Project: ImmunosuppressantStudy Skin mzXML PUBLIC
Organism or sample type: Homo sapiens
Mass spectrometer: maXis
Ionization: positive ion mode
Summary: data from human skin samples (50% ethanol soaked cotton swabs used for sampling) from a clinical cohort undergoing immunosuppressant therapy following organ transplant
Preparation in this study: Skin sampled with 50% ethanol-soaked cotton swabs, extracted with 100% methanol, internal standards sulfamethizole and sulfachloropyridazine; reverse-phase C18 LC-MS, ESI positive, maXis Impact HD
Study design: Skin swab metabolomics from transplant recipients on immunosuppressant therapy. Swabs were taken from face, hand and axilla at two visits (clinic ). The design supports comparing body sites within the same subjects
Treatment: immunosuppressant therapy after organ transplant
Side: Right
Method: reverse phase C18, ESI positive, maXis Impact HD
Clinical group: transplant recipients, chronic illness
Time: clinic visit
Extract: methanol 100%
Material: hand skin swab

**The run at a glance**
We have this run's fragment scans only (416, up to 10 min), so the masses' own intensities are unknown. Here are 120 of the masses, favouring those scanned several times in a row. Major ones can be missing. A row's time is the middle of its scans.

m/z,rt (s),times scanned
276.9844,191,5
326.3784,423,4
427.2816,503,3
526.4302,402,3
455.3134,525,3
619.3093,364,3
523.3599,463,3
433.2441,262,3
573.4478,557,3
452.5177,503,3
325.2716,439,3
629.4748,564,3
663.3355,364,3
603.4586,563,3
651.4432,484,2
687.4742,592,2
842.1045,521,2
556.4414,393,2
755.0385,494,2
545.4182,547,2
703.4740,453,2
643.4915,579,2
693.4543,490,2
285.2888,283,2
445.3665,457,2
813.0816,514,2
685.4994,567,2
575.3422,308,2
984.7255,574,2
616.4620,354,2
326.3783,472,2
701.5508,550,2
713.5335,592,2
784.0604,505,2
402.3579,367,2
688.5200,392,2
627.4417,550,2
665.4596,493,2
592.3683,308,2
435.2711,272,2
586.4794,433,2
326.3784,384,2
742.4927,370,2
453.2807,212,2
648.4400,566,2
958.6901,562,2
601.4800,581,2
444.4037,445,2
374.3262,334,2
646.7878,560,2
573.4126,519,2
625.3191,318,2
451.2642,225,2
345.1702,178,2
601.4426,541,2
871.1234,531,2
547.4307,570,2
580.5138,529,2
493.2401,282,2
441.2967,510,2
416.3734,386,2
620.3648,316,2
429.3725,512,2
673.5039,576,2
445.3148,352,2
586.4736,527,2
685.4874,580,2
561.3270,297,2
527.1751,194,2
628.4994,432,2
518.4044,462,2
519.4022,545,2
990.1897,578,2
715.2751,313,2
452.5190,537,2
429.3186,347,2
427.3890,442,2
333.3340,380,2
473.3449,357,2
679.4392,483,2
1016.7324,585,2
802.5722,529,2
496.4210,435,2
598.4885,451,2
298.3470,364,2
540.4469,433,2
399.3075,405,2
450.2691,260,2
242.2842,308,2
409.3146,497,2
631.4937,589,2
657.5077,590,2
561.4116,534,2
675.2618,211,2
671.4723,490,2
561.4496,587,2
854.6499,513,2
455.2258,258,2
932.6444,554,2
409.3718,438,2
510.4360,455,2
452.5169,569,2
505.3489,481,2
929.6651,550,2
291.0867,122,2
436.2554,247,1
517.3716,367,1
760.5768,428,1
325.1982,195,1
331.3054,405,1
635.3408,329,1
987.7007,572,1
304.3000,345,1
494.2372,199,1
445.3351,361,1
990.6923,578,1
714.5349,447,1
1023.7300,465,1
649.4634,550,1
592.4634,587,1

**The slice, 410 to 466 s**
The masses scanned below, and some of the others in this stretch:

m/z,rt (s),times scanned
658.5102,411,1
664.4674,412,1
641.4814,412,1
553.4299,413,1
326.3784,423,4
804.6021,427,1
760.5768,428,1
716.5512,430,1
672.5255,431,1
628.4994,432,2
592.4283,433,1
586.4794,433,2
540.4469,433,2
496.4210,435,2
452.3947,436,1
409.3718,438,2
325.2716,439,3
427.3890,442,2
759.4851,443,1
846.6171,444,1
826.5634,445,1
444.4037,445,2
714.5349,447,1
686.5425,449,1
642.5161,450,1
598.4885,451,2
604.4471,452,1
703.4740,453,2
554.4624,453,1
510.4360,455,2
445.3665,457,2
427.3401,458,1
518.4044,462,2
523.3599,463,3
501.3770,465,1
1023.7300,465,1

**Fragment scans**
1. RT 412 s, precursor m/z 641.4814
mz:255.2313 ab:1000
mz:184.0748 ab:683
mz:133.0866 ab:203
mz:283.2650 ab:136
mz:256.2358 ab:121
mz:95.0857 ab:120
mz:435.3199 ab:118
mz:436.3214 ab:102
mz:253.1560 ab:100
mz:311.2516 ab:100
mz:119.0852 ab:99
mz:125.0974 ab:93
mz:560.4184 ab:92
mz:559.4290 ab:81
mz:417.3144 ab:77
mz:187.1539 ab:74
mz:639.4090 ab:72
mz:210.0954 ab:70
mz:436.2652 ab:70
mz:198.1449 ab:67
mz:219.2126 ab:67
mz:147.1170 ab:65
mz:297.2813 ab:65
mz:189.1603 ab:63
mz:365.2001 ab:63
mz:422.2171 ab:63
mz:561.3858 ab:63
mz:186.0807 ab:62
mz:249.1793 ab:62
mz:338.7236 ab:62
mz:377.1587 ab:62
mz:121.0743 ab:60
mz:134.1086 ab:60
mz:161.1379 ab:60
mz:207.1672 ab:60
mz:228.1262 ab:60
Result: Small ions: 147.1170 C11H15+, 133.0866 C6H13O3+, 119.0852 C9H11+, 95.0857 C7H11+. Commonly read as 133.0866 (polyethylene glycol unit), though other structures fit. No confident formula. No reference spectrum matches.

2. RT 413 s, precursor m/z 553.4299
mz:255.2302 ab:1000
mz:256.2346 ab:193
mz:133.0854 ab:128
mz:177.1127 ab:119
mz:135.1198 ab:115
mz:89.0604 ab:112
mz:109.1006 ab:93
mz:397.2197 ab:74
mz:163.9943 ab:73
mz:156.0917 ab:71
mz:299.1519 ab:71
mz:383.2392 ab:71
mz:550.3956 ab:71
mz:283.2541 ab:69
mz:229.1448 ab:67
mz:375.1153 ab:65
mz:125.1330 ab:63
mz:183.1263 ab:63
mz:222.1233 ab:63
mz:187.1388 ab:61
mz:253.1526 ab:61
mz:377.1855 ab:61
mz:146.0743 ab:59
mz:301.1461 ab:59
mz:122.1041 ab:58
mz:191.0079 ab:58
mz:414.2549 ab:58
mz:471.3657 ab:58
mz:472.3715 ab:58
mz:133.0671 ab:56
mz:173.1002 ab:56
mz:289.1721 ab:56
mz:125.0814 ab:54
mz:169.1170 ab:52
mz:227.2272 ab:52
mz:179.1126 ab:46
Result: Tentative composition C29H61O9+. Another ion of the same compound would help confirm this.

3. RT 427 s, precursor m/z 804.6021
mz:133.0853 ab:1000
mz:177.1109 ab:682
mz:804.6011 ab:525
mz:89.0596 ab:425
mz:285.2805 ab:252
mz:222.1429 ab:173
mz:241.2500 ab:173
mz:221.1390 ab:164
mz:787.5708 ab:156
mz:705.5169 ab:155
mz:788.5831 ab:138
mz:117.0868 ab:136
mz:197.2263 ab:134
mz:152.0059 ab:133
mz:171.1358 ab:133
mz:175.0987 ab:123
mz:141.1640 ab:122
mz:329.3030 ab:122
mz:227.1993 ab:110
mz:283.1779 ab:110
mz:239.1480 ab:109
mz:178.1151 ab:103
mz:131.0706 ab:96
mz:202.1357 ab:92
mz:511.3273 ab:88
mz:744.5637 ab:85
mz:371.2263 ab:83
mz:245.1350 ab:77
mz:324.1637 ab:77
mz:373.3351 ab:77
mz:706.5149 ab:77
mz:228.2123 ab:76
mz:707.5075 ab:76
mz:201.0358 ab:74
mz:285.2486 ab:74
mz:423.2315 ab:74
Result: Tentative composition C40H86NO14+. (p = 0.58).
Possible structures for C40H82O14 [M+NH4]+ (probability):
- CCCCCCCCCCCCCCOCCOCCOCCOCCOCCOCCOCCOCCOCCOCCOCCOCCOCCO, p=38%
- not listed, p=62%

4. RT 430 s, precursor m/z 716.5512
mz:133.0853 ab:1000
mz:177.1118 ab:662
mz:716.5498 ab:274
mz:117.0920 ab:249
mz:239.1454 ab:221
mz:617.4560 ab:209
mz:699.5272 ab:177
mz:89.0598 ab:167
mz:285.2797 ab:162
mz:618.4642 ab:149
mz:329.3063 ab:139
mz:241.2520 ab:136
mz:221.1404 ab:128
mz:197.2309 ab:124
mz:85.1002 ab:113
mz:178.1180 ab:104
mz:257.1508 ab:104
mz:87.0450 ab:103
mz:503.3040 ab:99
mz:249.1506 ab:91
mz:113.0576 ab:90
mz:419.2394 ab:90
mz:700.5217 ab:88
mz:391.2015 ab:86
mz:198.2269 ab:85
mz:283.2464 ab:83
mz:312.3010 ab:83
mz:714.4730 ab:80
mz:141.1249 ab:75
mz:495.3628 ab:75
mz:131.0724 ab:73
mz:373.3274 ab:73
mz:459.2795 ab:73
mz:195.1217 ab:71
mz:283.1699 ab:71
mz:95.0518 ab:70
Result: Neutral losses: NH3 to 699.5272. Assigned ions: 177.1118 C8H17O4+, 133.0853 C6H13O3+. Tentatively CCCCCCCCCCCCCCOCCOCCOCCOCCOCCOCCOCCOCCOCCOCCOCCO or a related isomer (C36H74O12, [M+NH4]+). (p = 0.52). Likely class: Organooxygen compounds.
Possible structures for C36H74O12 [M+NH4]+ (probability):
- CCCCCCCCCCCCCCOCCOCCOCCOCCOCCOCCOCCOCCOCCOCCOCCO, p=38%
- CCCCCCCCCCCCOCC(CC)OCCOCCOCCOCCOCCOCCOCCOCCOCCOCCO, p=4%
- CCCCCCCCCCCCOCCCCOCCOCCOCCOCCOCCOCCOCCOCCOCCOCCO, p=3%
- not listed, p=55%

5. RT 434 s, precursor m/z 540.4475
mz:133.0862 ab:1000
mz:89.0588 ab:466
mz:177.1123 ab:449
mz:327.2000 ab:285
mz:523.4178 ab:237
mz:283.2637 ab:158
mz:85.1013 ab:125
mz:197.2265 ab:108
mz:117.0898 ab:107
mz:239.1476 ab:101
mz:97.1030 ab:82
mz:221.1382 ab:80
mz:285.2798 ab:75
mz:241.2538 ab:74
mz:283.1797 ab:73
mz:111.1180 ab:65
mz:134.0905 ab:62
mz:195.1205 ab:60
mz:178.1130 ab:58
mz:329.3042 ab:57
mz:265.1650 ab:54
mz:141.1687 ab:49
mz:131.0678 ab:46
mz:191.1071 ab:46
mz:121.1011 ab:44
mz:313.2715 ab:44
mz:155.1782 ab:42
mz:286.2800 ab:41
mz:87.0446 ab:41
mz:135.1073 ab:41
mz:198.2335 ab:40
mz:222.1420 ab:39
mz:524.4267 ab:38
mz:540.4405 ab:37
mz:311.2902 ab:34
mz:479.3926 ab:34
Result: Assigned ions: 523.4178 C28H59O8+, 327.2000 C14H31O8+, 283.2637 C18H35O2+. Tentatively CCCCCCCCCCCCCCOCCOCCOCCOCCOCCOCCOCCO or a related isomer (C28H58O8, [M+NH4]+). (p = 0.55)

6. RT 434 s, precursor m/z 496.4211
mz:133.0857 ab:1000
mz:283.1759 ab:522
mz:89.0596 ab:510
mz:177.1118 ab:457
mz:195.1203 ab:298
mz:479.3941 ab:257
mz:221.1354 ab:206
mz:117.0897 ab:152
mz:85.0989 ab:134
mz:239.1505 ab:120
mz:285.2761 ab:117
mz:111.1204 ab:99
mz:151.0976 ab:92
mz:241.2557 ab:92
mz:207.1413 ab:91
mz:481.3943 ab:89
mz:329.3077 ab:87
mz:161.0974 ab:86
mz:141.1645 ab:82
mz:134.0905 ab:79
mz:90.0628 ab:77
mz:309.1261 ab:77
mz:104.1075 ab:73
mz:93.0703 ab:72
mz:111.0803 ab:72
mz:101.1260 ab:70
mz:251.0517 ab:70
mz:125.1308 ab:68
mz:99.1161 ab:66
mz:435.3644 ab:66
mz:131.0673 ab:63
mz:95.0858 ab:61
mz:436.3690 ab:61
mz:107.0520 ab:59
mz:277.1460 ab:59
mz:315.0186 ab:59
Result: Neutral losses: NH3 to 479.3941. Fragment formulas: 479.3941 C26H55O7+, 283.1759 C12H27O7+, 239.1505 C10H23O6+, 151.0976 C6H15O4+. Likely formula C26H54O7 ([M+NH4]+, ion C26H58NO7+). (p = 0.84).
Possible structures for C26H54O7 [M+NH4]+ (probability):
- 3,6,9,12,15,18-Hexaoxadotriacontan-1-ol, CCCCCCCCCCCCCCOCCOCCOCCOCCOCCOCCO, p=44%
- CCCCCCCOCCOCCOCCOCCOCCOCCOCCCCCCC, p=3%
- not listed, p=53%

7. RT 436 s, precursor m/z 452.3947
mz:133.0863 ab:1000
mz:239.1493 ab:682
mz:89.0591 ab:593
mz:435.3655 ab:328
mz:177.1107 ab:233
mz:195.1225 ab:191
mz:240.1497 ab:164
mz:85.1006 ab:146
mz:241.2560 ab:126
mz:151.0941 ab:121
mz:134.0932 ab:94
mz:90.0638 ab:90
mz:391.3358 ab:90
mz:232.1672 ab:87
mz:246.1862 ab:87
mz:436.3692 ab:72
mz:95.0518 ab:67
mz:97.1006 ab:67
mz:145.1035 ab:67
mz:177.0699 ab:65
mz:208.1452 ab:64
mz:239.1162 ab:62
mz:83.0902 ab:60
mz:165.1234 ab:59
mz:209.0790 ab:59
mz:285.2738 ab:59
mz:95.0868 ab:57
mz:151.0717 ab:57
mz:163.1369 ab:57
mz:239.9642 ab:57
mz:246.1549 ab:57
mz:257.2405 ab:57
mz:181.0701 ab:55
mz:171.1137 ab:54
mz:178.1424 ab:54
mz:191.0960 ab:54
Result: Fragment formulas: 435.3655 C24H51O6+, 239.1493 C10H23O6+, 195.1225 C8H19O5+, 85.1006 C6H13+. Likely formula C24H50O6 ([M+NH4]+, ion C24H54NO6+). (p = 0.75). Likely class: Organooxygen compounds.
Possible structures for C24H50O6 [M+NH4]+ (probability):
- CCCCCCCCCCCCCCOCCOCCOCCOCCOCCO, p=44%
- CCCCCCCCOCCOCCOCCOCCOCCOCCCCCC, p=9%
- not listed, p=47%

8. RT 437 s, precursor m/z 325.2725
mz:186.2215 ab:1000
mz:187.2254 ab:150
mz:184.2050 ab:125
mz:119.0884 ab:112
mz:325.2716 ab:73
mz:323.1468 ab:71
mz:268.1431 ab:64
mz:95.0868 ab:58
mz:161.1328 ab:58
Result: Tentative composition C20H37O3+. This scan alone may not settle the call. Some main peaks are unassigned, so the spectrum may be mixed.

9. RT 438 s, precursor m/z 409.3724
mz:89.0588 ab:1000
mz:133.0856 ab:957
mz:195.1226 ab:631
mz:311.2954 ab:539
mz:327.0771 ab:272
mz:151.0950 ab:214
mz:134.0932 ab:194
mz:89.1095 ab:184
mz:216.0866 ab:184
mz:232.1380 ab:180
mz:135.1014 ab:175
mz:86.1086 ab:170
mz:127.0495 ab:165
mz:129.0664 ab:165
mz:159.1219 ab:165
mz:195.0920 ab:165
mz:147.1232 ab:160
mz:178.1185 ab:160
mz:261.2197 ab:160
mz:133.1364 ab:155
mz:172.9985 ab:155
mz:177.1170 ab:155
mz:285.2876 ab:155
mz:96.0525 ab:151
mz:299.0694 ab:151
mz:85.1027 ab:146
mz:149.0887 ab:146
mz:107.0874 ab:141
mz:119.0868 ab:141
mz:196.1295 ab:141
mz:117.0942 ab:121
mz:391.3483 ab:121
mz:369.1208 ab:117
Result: Small ions: 147.1232 C5H15N4O+, 135.1014 C6H15O3+, 127.0495 C5H7N2O2+, 89.0588 C4H9O2+. Commonly read as 89.0588 (polyethylene glycol unit), though other structures fit. No confident formula. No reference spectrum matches.

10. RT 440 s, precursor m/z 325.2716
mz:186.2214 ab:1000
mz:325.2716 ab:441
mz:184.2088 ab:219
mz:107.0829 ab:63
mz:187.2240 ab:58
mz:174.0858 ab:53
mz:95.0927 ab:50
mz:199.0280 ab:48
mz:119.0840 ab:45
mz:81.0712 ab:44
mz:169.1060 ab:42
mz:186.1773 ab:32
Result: Tentative composition C20H37O3+. This scan alone may not settle the call. Some main peaks are unassigned, so the spectrum may be mixed.

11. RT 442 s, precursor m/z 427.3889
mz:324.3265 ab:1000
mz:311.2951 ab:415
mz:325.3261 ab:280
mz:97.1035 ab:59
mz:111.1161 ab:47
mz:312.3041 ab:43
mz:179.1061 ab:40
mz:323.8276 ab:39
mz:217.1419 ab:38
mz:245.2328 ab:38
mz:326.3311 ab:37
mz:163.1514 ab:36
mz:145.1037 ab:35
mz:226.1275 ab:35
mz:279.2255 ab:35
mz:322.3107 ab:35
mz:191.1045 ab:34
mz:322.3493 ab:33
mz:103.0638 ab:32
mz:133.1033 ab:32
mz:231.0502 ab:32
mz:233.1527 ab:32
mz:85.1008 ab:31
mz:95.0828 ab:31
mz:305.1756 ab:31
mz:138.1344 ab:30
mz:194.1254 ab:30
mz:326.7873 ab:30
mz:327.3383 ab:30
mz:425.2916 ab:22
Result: Tentatively carboxymethyl-dimethyl-[3-(octadecanoylamino)propyl]azanium, CCCCCCCCCCCCCCCCCC(=O)NCCC[N+](C)(C)CC(=O)[O-] or a related isomer (C25H50N2O3, [M+H]+). This scan alone may not settle the call. (p = 0.68)

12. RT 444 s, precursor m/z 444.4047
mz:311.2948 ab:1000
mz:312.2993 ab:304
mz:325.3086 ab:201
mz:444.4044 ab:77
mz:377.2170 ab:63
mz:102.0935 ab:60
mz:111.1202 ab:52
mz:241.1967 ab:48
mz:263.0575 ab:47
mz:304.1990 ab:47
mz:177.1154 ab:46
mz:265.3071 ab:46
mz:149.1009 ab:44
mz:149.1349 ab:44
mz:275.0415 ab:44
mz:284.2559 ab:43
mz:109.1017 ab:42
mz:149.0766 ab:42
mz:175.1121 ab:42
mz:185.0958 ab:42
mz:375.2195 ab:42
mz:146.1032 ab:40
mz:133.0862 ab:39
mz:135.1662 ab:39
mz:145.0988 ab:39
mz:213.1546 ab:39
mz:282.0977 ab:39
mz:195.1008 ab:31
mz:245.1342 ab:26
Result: Peaks explained: 325.3086 C21H41O2+, 311.2948 C20H39O2+. Tentative composition C26H54NO4+. (p = 0.68) Likely class: Fatty Acyls.

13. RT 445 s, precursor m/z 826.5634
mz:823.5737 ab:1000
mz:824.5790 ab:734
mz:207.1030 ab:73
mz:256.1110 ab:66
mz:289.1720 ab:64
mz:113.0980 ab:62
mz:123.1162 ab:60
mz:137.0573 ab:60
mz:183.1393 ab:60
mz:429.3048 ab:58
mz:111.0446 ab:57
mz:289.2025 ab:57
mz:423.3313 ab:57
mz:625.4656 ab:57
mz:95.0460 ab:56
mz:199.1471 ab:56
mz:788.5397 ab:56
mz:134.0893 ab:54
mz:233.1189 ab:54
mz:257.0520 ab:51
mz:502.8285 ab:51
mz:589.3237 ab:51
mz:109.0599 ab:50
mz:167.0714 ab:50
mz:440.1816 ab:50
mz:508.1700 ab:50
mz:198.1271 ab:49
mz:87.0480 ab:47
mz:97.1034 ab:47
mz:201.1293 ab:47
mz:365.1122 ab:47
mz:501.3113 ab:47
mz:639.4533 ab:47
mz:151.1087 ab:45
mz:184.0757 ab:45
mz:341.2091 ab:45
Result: Small ions: 167.0714 C9H11O3+, 123.1162 C9H15+, 111.0446 C6H7O2+. No confident formula. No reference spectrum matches.

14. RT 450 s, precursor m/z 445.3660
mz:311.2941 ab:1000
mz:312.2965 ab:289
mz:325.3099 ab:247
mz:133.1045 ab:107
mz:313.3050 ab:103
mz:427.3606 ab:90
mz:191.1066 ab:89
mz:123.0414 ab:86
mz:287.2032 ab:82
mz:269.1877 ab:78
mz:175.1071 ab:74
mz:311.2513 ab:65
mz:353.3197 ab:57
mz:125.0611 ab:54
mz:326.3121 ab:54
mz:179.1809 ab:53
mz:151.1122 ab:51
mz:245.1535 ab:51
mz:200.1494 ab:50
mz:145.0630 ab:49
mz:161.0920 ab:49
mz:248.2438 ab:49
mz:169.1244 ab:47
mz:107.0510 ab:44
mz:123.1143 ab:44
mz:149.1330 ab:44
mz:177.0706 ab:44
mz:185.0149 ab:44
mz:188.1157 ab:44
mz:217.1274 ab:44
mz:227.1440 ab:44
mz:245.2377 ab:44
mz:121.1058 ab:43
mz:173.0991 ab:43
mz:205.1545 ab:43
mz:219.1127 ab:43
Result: Peaks explained: 353.3197 C26H41+, 325.3099 C21H41O2+, 311.2941 C20H39O2+, 191.1066 C12H15O2+. Tentative composition C29H49O3+. (p = 0.56)

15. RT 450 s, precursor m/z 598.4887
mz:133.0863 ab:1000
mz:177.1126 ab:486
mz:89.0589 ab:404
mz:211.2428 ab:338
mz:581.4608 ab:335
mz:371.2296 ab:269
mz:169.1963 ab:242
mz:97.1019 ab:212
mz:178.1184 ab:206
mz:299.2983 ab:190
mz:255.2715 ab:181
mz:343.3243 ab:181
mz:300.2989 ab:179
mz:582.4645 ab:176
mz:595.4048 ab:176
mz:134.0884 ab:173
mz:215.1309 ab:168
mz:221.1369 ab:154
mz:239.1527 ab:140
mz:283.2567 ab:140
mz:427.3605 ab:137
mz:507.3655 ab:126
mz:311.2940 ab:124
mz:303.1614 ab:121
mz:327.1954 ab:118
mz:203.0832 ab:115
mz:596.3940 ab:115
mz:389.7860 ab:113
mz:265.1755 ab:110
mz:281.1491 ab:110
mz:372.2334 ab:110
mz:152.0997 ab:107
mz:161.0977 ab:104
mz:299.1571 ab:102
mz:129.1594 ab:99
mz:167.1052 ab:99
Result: Neutral losses: NH3 to 581.4608. Assigned product ions: 581.4608 C31H65O9+, 371.2296 C16H35O9+, 211.2428 C15H31+, 97.1019 C7H13+. Likely formula C31H64O9 ([M+NH4]+, ion C31H68NO9+). (p = 0.75).
Possible structures for C31H64O9 [M+NH4]+ (probability):
- CCCCCCCCCCCCCCCOCCOCCOCCOCCOCCOCCOCCOCCO, p=20%
- not listed, p=80%

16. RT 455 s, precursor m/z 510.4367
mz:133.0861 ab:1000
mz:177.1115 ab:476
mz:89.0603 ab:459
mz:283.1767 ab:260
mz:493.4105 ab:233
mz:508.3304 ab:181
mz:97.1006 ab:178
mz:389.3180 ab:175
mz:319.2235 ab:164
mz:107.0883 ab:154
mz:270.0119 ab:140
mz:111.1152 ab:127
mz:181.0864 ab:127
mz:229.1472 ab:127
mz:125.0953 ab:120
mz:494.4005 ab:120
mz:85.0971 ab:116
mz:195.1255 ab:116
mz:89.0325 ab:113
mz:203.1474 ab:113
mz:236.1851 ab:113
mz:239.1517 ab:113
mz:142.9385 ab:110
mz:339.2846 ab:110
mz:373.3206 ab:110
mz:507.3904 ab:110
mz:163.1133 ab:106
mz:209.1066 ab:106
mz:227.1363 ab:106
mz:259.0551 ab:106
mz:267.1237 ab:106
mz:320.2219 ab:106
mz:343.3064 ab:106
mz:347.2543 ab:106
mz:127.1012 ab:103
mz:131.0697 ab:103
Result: Neutral losses: NH3 to 493.4105. Fragments: 493.4105 C27H57O7+, 283.1767 C12H27O7+, 97.1006 C7H13+. Tentative composition C27H60NO7+. (p = 0.62)

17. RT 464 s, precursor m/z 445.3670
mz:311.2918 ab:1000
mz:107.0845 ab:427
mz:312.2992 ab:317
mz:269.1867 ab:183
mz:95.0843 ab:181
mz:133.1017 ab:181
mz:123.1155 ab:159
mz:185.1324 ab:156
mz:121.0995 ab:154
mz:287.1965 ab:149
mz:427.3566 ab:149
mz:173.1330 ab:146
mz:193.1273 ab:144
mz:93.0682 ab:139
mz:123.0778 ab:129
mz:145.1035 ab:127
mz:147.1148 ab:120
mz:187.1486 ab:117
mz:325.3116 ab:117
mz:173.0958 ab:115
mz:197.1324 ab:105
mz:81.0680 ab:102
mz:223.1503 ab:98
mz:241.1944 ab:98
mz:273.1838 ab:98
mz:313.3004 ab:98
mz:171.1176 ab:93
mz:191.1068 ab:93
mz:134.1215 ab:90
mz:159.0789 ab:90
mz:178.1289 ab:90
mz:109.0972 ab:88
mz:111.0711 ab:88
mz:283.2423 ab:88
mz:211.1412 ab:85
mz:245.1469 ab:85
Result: Neutral losses: H2O to 427.3566. Ion formula C29H49O3+; adduct and structure open. This scan alone may not settle the call.

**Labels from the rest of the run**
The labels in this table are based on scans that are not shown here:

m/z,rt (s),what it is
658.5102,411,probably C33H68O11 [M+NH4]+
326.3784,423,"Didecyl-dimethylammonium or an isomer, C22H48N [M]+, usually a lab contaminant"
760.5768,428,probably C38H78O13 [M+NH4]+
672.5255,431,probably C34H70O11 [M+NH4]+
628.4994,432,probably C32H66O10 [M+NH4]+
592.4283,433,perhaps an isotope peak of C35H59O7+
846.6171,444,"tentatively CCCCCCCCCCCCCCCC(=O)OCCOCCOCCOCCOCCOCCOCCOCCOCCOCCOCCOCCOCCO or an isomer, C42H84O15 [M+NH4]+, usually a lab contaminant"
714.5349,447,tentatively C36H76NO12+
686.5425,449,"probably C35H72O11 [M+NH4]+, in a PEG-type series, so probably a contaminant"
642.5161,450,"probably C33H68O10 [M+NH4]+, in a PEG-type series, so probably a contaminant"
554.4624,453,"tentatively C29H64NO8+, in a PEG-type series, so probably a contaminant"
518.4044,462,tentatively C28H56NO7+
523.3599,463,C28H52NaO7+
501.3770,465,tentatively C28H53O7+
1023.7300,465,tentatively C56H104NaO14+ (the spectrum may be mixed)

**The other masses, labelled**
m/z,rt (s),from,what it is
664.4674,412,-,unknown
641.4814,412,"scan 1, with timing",probably [M+H]+ of the molecule that gives 658.5102 (C33H68O11)
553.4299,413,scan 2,tentatively C29H61O9+
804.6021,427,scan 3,tentatively C40H86NO14+
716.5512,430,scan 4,"tentatively CCCCCCCCCCCCCCOCCOCCOCCOCCOCCOCCOCCOCCOCCOCCOCCO or an isomer, C36H74O12 [M+NH4]+, usually a lab contaminant"
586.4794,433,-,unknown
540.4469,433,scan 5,"tentatively CCCCCCCCCCCCCCOCCOCCOCCOCCOCCOCCOCCO or an isomer, C28H58O8 [M+NH4]+, usually a lab contaminant"
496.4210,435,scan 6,probably C26H54O7 [M+NH4]+
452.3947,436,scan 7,probably C24H50O6 [M+NH4]+
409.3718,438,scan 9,unknown
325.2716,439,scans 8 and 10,tentatively C20H37O3+ (the spectrum may be mixed)
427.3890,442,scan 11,"tentatively carboxymethyl-dimethyl-[3-(octadecanoylamino)propyl]azanium or an isomer, C25H50N2O3 [M+H]+, usually a lab contaminant"
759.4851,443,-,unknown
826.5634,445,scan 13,unknown
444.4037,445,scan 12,tentatively C26H54NO4+
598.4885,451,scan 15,"probably C31H64O9 [M+NH4]+, in a PEG-type series, so probably a contaminant"
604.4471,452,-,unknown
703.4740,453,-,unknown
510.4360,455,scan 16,"tentatively C27H60NO7+, in a PEG-type series, so probably a contaminant"
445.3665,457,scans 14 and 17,tentatively C29H49O3+
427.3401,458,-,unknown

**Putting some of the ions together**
- At 411 s, 2 masses probably come from one molecule, C33H68O11: 658.5102 [M+NH4]+ and 641.4814 [M+H]+.